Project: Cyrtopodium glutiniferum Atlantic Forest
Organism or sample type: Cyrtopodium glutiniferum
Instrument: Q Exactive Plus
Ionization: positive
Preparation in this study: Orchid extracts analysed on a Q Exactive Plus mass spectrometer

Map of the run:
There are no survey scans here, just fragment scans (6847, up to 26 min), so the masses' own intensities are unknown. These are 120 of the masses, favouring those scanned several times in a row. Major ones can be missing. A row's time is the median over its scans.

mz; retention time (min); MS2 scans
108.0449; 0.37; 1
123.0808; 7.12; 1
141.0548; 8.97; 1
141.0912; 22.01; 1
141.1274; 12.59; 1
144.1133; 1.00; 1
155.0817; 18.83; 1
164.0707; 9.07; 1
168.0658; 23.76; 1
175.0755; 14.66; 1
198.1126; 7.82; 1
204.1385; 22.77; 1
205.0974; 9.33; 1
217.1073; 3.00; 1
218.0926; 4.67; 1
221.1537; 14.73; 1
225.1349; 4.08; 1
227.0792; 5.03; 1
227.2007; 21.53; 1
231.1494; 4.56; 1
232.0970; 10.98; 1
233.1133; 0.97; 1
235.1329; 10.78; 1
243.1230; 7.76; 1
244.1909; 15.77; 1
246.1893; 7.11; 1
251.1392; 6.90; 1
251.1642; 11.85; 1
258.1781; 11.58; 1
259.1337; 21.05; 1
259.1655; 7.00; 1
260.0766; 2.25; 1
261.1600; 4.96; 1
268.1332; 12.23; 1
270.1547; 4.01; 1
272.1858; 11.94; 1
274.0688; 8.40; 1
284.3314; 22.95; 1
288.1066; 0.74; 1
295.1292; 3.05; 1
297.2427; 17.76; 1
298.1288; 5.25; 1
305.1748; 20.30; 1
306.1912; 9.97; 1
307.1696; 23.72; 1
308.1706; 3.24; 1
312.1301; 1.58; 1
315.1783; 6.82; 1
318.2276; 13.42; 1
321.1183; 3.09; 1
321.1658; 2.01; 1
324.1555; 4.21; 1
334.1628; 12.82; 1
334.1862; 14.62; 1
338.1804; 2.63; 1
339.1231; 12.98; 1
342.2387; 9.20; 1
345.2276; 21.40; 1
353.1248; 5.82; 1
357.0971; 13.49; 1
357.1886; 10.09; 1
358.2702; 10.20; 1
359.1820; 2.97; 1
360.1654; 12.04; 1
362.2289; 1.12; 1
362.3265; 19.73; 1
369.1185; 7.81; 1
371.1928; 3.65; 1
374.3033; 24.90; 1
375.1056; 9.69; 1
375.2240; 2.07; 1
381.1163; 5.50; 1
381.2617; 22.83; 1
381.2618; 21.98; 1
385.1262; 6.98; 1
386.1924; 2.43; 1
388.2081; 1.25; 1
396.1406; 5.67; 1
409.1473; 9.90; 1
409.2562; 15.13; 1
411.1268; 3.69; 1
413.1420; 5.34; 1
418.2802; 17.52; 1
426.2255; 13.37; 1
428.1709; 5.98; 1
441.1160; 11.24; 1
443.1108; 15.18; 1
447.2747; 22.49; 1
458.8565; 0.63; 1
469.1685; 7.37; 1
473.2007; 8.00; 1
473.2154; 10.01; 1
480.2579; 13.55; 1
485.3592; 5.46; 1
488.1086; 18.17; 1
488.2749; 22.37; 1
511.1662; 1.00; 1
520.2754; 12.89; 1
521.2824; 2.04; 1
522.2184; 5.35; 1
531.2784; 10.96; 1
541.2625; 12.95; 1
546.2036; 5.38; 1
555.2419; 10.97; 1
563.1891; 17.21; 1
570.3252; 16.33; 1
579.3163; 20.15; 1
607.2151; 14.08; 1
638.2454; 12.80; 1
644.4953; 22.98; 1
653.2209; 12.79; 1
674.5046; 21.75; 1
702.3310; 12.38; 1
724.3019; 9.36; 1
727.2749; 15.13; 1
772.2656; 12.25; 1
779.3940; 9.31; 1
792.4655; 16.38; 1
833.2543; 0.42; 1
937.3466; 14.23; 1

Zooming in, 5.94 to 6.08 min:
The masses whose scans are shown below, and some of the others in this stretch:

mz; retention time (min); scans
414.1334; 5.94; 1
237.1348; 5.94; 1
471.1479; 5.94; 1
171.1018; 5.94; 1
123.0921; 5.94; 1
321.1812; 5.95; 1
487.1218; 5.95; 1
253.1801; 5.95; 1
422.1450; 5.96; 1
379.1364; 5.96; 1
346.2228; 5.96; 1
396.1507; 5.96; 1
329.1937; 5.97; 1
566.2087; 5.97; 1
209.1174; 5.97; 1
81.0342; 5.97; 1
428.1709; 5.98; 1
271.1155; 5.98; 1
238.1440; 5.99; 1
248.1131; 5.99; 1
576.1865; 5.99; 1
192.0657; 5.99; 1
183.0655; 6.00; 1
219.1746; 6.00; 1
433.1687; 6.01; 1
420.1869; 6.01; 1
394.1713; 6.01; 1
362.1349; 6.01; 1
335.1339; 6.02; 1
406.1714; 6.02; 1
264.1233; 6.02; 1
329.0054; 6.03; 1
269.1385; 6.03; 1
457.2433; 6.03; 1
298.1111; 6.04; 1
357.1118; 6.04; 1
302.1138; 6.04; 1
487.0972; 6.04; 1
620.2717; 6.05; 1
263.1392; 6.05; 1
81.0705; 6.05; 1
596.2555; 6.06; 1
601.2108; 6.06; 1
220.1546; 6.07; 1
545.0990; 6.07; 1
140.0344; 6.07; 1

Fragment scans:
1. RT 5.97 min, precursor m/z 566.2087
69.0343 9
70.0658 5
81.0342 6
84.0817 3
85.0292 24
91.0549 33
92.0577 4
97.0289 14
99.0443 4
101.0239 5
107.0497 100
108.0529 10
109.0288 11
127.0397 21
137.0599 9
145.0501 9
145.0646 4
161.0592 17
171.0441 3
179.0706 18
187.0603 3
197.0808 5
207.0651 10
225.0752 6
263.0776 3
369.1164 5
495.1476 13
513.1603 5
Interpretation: C23H36NO15+; most likely C23H32O15 as [M+NH4]+. No structure assigned.
Peaks:
- 69.0343 C4H5O+
- 81.0342 C5H5O+
- 85.0292 C4H5O2+
- 91.0549 C7H7+
- 97.0289 C5H5O2+
- 101.0239 C4H5O3+
- 107.0497 C7H7O+
- 109.0288 C6H5O2+
- 127.0397 C6H7O3+
- 137.0599 C8H9O2+
- 145.0501 C6H9O4+
- 179.0706 C10H11O3+
- 197.0808 C10H13O4+
- 207.0651 C11H11O4+

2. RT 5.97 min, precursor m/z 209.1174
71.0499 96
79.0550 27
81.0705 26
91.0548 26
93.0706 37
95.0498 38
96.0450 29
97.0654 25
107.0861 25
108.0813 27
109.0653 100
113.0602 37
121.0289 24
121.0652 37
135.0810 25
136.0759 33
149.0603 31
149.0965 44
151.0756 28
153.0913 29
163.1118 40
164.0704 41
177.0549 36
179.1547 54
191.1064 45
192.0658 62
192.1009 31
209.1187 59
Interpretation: Ion formula C12H17O3+; adduct and structure open.
Peaks:
- 71.0499 C4H7O+
- 79.0550 C6H7+
- 81.0705 C6H9+
- 91.0548 C7H7+
- 93.0706 C7H9+
- 95.0498 C6H7O+
- 97.0654 C6H9O+
- 107.0861 C8H11+
- 109.0653 C7H9O+
- 113.0602 C6H9O2+
- 121.0289 C7H5O2+
- 121.0652 C8H9O+
- 135.0810 C9H11O+
- 149.0603 C9H9O2+
- 149.0965 C10H13O+
- 151.0756 C9H11O2+
- 153.0913 C9H13O2+
- 163.1118 C11H15O+
- 209.1187 C12H17O3+ precursor

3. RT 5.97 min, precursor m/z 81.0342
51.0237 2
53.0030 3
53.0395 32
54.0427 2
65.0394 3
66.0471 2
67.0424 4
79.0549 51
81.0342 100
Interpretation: Mass differences fit CO to 53.0395.

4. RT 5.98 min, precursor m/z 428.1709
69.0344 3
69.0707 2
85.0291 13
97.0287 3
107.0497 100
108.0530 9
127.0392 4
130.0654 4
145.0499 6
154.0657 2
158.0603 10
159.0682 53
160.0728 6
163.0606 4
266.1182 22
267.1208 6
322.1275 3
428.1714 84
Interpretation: C23H26NO7+; most likely C23H25NO7 as [M+H]+. No structure assigned.
Peaks:
- 85.0291 C4H5O2+
- 107.0497 C7H7O+
- 145.0499 C6H9O4+
- 158.0603 C10H8NO+
- 159.0682 C10H9NO+•
- 266.1182 C17H16NO2+
- 428.1714 C23H26NO7+ precursor

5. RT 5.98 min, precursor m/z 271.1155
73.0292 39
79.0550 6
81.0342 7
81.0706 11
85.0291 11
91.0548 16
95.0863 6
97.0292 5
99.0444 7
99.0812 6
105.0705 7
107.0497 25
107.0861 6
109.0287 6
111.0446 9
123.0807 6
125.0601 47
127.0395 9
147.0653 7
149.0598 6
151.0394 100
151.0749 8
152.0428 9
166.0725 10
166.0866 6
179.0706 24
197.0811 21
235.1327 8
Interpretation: Ion formula C11H20NaO6+; adduct and structure open. This ion alone may not settle the call.
Peaks:
- 73.0292 C3H5O2+
- 79.0550 C6H7+
- 81.0342 C5H5O+
- 81.0706 C6H9+
- 85.0291 C4H5O2+
- 91.0548 C7H7+
- 95.0863 C7H11+
- 97.0292 C5H5O2+
- 99.0444 C5H7O2+
- 99.0812 C6H11O+
- 105.0705 C8H9+
- 107.0497 C7H7O+
- 107.0861 C8H11+
- 109.0287 C6H5O2+
- 111.0446 C6H7O2+
- 123.0807 C8H11O+
- 125.0601 C7H9O2+
- 127.0395 C6H7O3+
- 147.0653 C6H11O4+
- 149.0598 C9H9O2+
- 151.0394 C8H7O3+
- 179.0706 C10H11O3+
- 197.0811 C10H13O4+

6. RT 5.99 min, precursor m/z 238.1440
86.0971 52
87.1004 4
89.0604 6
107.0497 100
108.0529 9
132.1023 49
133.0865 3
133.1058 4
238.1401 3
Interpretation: C13H20NO3+; most likely C13H19NO3 as [M+H]+. No structure assigned.
Peaks:
- 86.0971 C5H12N+
- 107.0497 C7H7O+
- 132.1023 C6H14NO2+

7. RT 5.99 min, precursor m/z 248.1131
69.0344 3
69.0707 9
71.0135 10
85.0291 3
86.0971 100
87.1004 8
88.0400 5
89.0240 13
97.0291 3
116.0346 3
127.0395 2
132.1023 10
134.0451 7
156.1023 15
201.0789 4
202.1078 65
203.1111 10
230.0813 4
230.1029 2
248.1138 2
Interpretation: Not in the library, but it fragments like 2-(3-carboxypropanoylamino)-3-methylpentanoic acid (CCC(C)C(NC(=O)CCC(=O)O)C(=O)O) offset by +15.9949 = +O. Likely C10H17NO6, observed as [M+H]+. The formula is firmer than the structure.
Peaks:
- 69.0707 C5H9+
- 71.0135 C3H3O2+
- 86.0971 C5H12N+
- 88.0400 C3H6NO2+
- 89.0240 C3H5O3+
- 116.0346 C4H6NO3+
- 132.1023 C6H14NO2+
- 134.0451 C4H8NO4+
- 202.1078 C9H16NO4+
- 230.1029 C10H16NO5+
- 248.1138 C10H18NO6+ precursor

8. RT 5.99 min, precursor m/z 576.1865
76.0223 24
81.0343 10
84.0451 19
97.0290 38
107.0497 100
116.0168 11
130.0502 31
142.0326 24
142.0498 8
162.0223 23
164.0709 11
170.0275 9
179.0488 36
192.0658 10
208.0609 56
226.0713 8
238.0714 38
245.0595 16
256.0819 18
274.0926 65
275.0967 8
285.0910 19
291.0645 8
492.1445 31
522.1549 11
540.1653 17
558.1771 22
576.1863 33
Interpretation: C23H34N3O12S+; most likely C23H33N3O12S as [M+H]+. No structure assigned.
Peaks:
- 76.0223 C2H6NS+
- 81.0343 C5H5O+
- 84.0451 C4H6NO+
- 97.0290 C5H5O2+
- 107.0497 C7H7O+
- 116.0168 C4H6NOS+
- 130.0502 C5H8NO3+
- 142.0326 C6H8NOS+
- 142.0498 C6H8NO3+
- 162.0223 C5H8NO3S+
- 164.0709 C9H10NO2+
- 170.0275 C7H8NO2S+
- 179.0488 C5H11N2O3S+
- 192.0658 C10H10NO3+
- 208.0609 C10H10NO4+
- 226.0713 C10H12NO5+
- 238.0714 C11H12NO5+
- 256.0819 C11H14NO6+
- 274.0926 C11H16NO7+
- 285.0910 C12H17N2O4S+
- 492.1445 C22H26N3O8S+
- 522.1549 C23H28N3O9S+
- 540.1653 C23H30N3O10S+
- 558.1771 C23H32N3O11S+
- 576.1863 C23H34N3O12S+ precursor

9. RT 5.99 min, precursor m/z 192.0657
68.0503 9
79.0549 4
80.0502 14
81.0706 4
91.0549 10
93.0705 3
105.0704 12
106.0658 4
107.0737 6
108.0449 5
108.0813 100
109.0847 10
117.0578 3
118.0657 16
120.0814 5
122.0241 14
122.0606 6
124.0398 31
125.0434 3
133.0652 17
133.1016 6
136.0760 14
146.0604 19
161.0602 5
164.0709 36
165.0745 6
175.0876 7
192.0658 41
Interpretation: Ion formula C10H10NO3+; adduct and structure open.
Peaks:
- 68.0503 C4H6N+
- 79.0549 C6H7+
- 80.0502 C5H6N+
- 91.0549 C7H7+
- 105.0704 C8H9+
- 106.0658 C7H8N+
- 108.0449 C6H6NO+
- 108.0813 C7H10N+
- 118.0657 C8H8N+
- 120.0814 C8H10N+
- 122.0241 C6H4NO2+
- 122.0606 C7H8NO+
- 124.0398 C6H6NO2+
- 133.0652 C9H9O+
- 136.0760 C8H10NO+
- 146.0604 C9H8NO+
- 164.0709 C9H10NO2+
- 192.0658 C10H10NO3+ precursor

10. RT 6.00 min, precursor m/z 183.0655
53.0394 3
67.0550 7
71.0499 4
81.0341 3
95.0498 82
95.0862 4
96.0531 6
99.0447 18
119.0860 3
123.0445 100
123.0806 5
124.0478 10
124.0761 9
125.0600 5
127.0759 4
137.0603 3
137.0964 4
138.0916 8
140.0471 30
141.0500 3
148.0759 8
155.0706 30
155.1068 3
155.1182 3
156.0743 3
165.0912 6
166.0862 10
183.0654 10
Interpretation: Ion formula C9H11O4+; adduct and structure open.
Peaks:
- 67.0550 C5H7+
- 95.0498 C6H7O+
- 99.0447 C5H7O2+
- 123.0445 C7H7O2+
- 125.0600 C7H9O2+
- 140.0471 C7H8O3+•
- 155.0706 C8H11O3+
- 183.0654 C9H11O4+ precursor

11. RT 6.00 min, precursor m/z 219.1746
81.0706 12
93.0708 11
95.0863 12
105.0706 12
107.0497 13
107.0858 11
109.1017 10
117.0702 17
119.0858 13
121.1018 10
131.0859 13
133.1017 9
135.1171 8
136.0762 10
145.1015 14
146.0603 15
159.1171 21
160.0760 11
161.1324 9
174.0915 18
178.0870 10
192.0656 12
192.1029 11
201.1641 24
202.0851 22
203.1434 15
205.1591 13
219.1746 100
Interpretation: Ion formula C15H23O+; adduct and structure open.
Possible structures for C15H22O [M+H]+ (probability):
- 0.14 Buddledin C, C=C1CCC=C(C)C(=O)CC2C1CC2(C)C
- 0.86 not listed
Peaks:
- 81.0706 C6H9+
- 93.0708 C7H9+
- 95.0863 C7H11+
- 105.0706 C8H9+
- 107.0497 C7H7O+
- 107.0858 C8H11+
- 109.1017 C8H13+
- 117.0702 C9H9+
- 119.0858 C9H11+
- 121.1018 C9H13+
- 131.0859 C10H11+
- 133.1017 C10H13+
- 135.1171 C10H15+
- 145.1015 C11H13+
- 159.1171 C12H15+
- 161.1324 C12H17+
- 201.1641 C15H21+
- 203.1434 C14H19O+
- 205.1591 C14H21O+
- 219.1746 C15H23O+ precursor

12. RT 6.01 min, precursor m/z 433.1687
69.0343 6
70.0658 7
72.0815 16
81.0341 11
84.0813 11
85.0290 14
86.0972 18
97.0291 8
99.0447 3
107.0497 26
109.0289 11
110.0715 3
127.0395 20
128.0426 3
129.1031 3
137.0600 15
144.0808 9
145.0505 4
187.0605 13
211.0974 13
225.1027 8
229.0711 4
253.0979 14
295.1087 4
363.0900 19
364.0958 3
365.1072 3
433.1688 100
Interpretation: Candidate ion formulas, none certain: C15H25N6O9+ 0.08. Mass differences fit C5H8 to 365.1072. Small ions: 145.0505 C6H9O4+, 129.1031 C6H13N2O+, 127.0395 C6H7O3+, 110.0715 C5H8N3+, 109.0289 C6H5O2+, 107.0497 C7H7O+, 99.0447 C5H7O2+, 97.0291 C5H5O2+, 86.0972 C5H12N+, 85.0290 C4H5O2+, 84.0813 C5H10N+, 81.0341 C5H5O+, 72.0815 C4H10N+, 70.0658 C4H8N+. Possible markers: 86.0972 (leucine or isoleucine immonium), 84.0813 (lysine or pipecolate immonium), 70.0658 (proline immonium).

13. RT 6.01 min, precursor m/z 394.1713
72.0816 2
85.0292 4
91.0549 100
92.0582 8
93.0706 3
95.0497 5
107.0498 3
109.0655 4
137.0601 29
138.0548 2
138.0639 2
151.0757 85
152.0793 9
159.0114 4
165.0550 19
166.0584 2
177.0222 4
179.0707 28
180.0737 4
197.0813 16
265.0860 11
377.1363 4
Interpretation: C16H28NO10+; most likely C16H24O10 as [M+NH4]+. No structure assigned.
Peaks:
- 91.0549 C7H7+
- 95.0497 C6H7O+
- 109.0655 C7H9O+
- 137.0601 C8H9O2+
- 151.0757 C9H11O2+
- 165.0550 C9H9O3+
- 179.0707 C10H11O3+
- 197.0813 C10H13O4+

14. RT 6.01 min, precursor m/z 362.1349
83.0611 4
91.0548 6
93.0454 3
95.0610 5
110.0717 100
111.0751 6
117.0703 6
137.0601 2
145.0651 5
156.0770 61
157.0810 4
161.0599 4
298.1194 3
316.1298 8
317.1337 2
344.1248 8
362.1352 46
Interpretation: C17H20N3O6+; most likely C17H19N3O6 as [M+H]+. No structure assigned.
Possible structures for C17H19N3O6 [M+H]+ (probability):
- 0.15 O=C(CC(O)(Cc1ccccc1)C(=O)O)NC(Cc1cnc[nH]1)C(=O)O (in silico)
- 0.85 not listed
Peaks:
- 91.0548 C7H7+
- 95.0610 C5H7N2+
- 110.0717 C5H8N3+
- 117.0703 C9H9+
- 145.0651 C10H9O+
- 156.0770 C6H10N3O2+
- 161.0599 C10H9O2+
- 316.1298 C16H18N3O4+
- 344.1248 C17H18N3O5+
- 362.1352 C17H20N3O6+ precursor

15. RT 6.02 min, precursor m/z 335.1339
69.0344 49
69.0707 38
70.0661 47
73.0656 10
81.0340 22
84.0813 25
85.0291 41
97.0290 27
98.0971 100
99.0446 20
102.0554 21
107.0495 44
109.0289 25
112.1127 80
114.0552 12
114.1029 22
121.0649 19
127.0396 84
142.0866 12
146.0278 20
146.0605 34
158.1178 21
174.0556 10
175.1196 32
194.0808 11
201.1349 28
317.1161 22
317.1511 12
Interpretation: Small ions: 158.1178 C8H16NO2+, 142.0866 C7H12NO2+, 127.0396 C6H7O3+, 121.0649 C8H9O+, 114.1029 C5H12N3+, 114.0552 C5H8NO2+, 112.1127 C7H14N+, 109.0289 C6H5O2+, 107.0495 C7H7O+, 102.0554 C4H8NO2+, 99.0446 C5H7O2+, 98.0971 C6H12N+, 97.0290 C5H5O2+, 85.0291 C4H5O2+, 84.0813 C5H10N+, 81.0340 C5H5O+, 73.0656 C4H9O+. Possible markers: 84.0813 (lysine or pipecolate immonium).

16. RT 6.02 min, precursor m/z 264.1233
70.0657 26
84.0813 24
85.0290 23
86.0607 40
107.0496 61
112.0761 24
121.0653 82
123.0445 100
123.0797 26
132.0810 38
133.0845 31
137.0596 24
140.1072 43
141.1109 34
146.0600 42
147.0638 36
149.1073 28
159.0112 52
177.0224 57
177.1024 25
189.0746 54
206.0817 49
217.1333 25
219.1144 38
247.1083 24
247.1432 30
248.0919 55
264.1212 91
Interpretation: Candidate ion formulas, none certain: C14H18NO4+ 0.45. Mass differences fit C5H8O4 to 132.0810. Small ions: 140.1072 C8H14NO+, 132.0810 C9H10N+, 123.0445 C7H7O2+, 121.0653 C8H9O+, 112.0761 C6H10NO+, 107.0496 C7H7O+, 86.0607 C4H8NO+, 85.0290 C4H5O2+, 84.0813 C5H10N+, 70.0657 C4H8N+. Possible markers: 84.0813 (lysine or pipecolate immonium), 70.0657 (proline immonium).

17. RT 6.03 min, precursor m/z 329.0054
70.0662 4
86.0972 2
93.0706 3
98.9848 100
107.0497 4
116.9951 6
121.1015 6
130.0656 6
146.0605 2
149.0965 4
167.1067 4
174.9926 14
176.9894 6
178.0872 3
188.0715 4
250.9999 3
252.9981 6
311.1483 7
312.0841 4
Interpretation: Small ions: 121.1015 C9H13+.

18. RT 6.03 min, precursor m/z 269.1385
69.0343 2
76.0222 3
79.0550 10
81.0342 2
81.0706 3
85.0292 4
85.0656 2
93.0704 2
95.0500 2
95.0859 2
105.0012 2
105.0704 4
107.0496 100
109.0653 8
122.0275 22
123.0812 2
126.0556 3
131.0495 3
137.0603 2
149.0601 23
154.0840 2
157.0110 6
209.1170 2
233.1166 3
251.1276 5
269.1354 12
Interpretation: Ion formula probably C14H21O5+.
Peaks:
- 79.0550 C6H7+
- 107.0496 C7H7O+
- 109.0653 C7H9O+
- 149.0601 C9H9O2+

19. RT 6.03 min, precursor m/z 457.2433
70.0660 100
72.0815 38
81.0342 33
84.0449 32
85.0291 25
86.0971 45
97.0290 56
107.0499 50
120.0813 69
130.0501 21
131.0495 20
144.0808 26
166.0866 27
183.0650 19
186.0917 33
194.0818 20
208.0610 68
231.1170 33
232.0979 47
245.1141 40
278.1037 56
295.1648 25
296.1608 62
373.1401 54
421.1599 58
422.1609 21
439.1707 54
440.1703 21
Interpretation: Small ions: 130.0501 C5H8NO3+, 120.0813 C8H10N+, 107.0499 C7H7O+, 97.0290 C5H5O2+, 86.0971 C5H12N+, 85.0291 C4H5O2+, 84.0449 C4H6NO+, 81.0342 C5H5O+, 72.0815 C4H10N+. Possible markers: 120.0813 (phenylalanine immonium), 86.0971 (leucine or isoleucine immonium), 84.0449 (glutamate or glutamine fragment).

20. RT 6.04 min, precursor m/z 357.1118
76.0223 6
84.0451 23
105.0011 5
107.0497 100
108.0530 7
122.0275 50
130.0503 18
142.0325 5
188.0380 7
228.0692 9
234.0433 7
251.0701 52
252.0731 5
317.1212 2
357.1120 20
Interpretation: C15H21N2O6S+; most likely C15H20N2O6S as [M+H]+. No structure assigned. Class: Carboxylic acids and derivatives.
Peaks:
- 76.0223 C2H6NS+
- 84.0451 C4H6NO+
- 105.0011 C3H5O2S+
- 107.0497 C7H7O+
- 122.0275 C3H8NO2S+
- 130.0503 C5H8NO3+
- 142.0325 C6H8NOS+
- 188.0380 C7H10NO3S+
- 228.0692 C10H14NO3S+
- 234.0433 C8H12NO5S+
- 251.0701 C8H15N2O5S+
- 357.1120 C15H21N2O6S+ precursor

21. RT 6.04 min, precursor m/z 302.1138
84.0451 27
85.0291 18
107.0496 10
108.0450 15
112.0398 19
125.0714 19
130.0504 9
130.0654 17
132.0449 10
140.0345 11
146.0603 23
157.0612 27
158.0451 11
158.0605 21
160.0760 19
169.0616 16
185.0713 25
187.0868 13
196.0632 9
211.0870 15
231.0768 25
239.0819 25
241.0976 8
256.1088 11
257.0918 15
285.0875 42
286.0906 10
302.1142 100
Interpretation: Ion formula C15H16N3O4+; adduct and structure open.
Peaks:
- 84.0451 C4H6NO+
- 85.0291 C4H5O2+
- 107.0496 C7H7O+
- 108.0450 C6H6NO+
- 112.0398 C5H6NO2+
- 125.0714 C6H9N2O+
- 130.0504 C5H8NO3+
- 130.0654 C9H8N+
- 132.0449 C8H6NO+
- 140.0345 C6H6NO3+
- 146.0603 C9H8NO+
- 157.0612 C6H9N2O3+
- 158.0451 C6H8NO4+
- 158.0605 C10H8NO+
- 160.0760 C10H10NO+
- 169.0616 C7H9N2O3+
- 185.0713 C11H9N2O+
- 187.0868 C11H11N2O+
- 196.0632 C12H8N2O+•
- 211.0870 C13H11N2O+
- 231.0768 C12H11N2O3+
- 239.0819 C14H11N2O2+
- 241.0976 C14H13N2O2+
- 256.1088 C14H14N3O2+
- 285.0875 C15H13N2O4+
- 302.1142 C15H16N3O4+ precursor

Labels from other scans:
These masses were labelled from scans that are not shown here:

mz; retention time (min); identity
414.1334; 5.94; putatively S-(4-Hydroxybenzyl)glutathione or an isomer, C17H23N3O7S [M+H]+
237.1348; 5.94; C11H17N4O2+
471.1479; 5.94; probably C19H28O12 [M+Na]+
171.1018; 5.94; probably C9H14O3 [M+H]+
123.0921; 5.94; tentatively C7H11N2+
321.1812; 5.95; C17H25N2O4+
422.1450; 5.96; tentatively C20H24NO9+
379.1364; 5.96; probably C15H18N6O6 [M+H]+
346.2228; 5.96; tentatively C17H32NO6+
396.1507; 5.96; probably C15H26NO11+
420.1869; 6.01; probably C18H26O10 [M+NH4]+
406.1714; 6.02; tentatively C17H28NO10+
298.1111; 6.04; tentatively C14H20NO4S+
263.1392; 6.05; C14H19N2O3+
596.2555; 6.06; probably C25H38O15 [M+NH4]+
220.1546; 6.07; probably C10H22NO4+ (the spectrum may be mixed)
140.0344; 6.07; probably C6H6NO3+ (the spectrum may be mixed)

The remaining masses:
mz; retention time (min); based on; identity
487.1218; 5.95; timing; probably [M+K]+ of the molecule that gives 471.1479 (C19H28O12)
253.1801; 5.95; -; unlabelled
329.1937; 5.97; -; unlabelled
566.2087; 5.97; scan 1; probably C23H32O15 [M+NH4]+
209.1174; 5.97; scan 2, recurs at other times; C12H17O3+ (perhaps background, or a peak's tail)
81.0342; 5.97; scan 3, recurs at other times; unlabelled (perhaps background, or a peak's tail)
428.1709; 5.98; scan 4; probably C23H25NO7 [M+H]+
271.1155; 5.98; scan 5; probably C11H20NaO6+
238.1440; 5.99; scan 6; probably C13H19NO3 [M+H]+
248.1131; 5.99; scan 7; probably C10H17NO6 [M+H]+
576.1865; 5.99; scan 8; probably C23H33N3O12S [M+H]+
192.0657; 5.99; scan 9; C10H10NO3+
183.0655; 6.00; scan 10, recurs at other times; C9H11O4+ (perhaps background, or a peak's tail)
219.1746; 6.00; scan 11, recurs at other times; C15H23O+ (perhaps background, or a peak's tail)
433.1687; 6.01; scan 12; unlabelled
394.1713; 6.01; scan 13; probably C16H24O10 [M+NH4]+
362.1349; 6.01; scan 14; probably C17H19N3O6 [M+H]+
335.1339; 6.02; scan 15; unlabelled
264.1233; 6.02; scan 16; unlabelled
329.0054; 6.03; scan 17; unlabelled
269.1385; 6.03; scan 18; tentatively C14H21O5+
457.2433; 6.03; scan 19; unlabelled
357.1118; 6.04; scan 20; probably C15H20N2O6S [M+H]+
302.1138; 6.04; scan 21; C15H16N3O4+
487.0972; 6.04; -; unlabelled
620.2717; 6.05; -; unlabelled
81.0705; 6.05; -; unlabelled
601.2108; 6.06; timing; probably [M+Na]+ of the molecule that gives 596.2555 (C25H38O15)
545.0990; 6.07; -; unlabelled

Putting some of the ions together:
- At 5.94 min, 2 masses probably come from one molecule, C19H28O12: 471.1479 [M+Na]+ and 487.1218 [M+K]+.
- At 6.06 min, 2 masses probably come from one molecule, C25H38O15: 596.2555 [M+NH4]+ and 601.2108 [M+Na]+.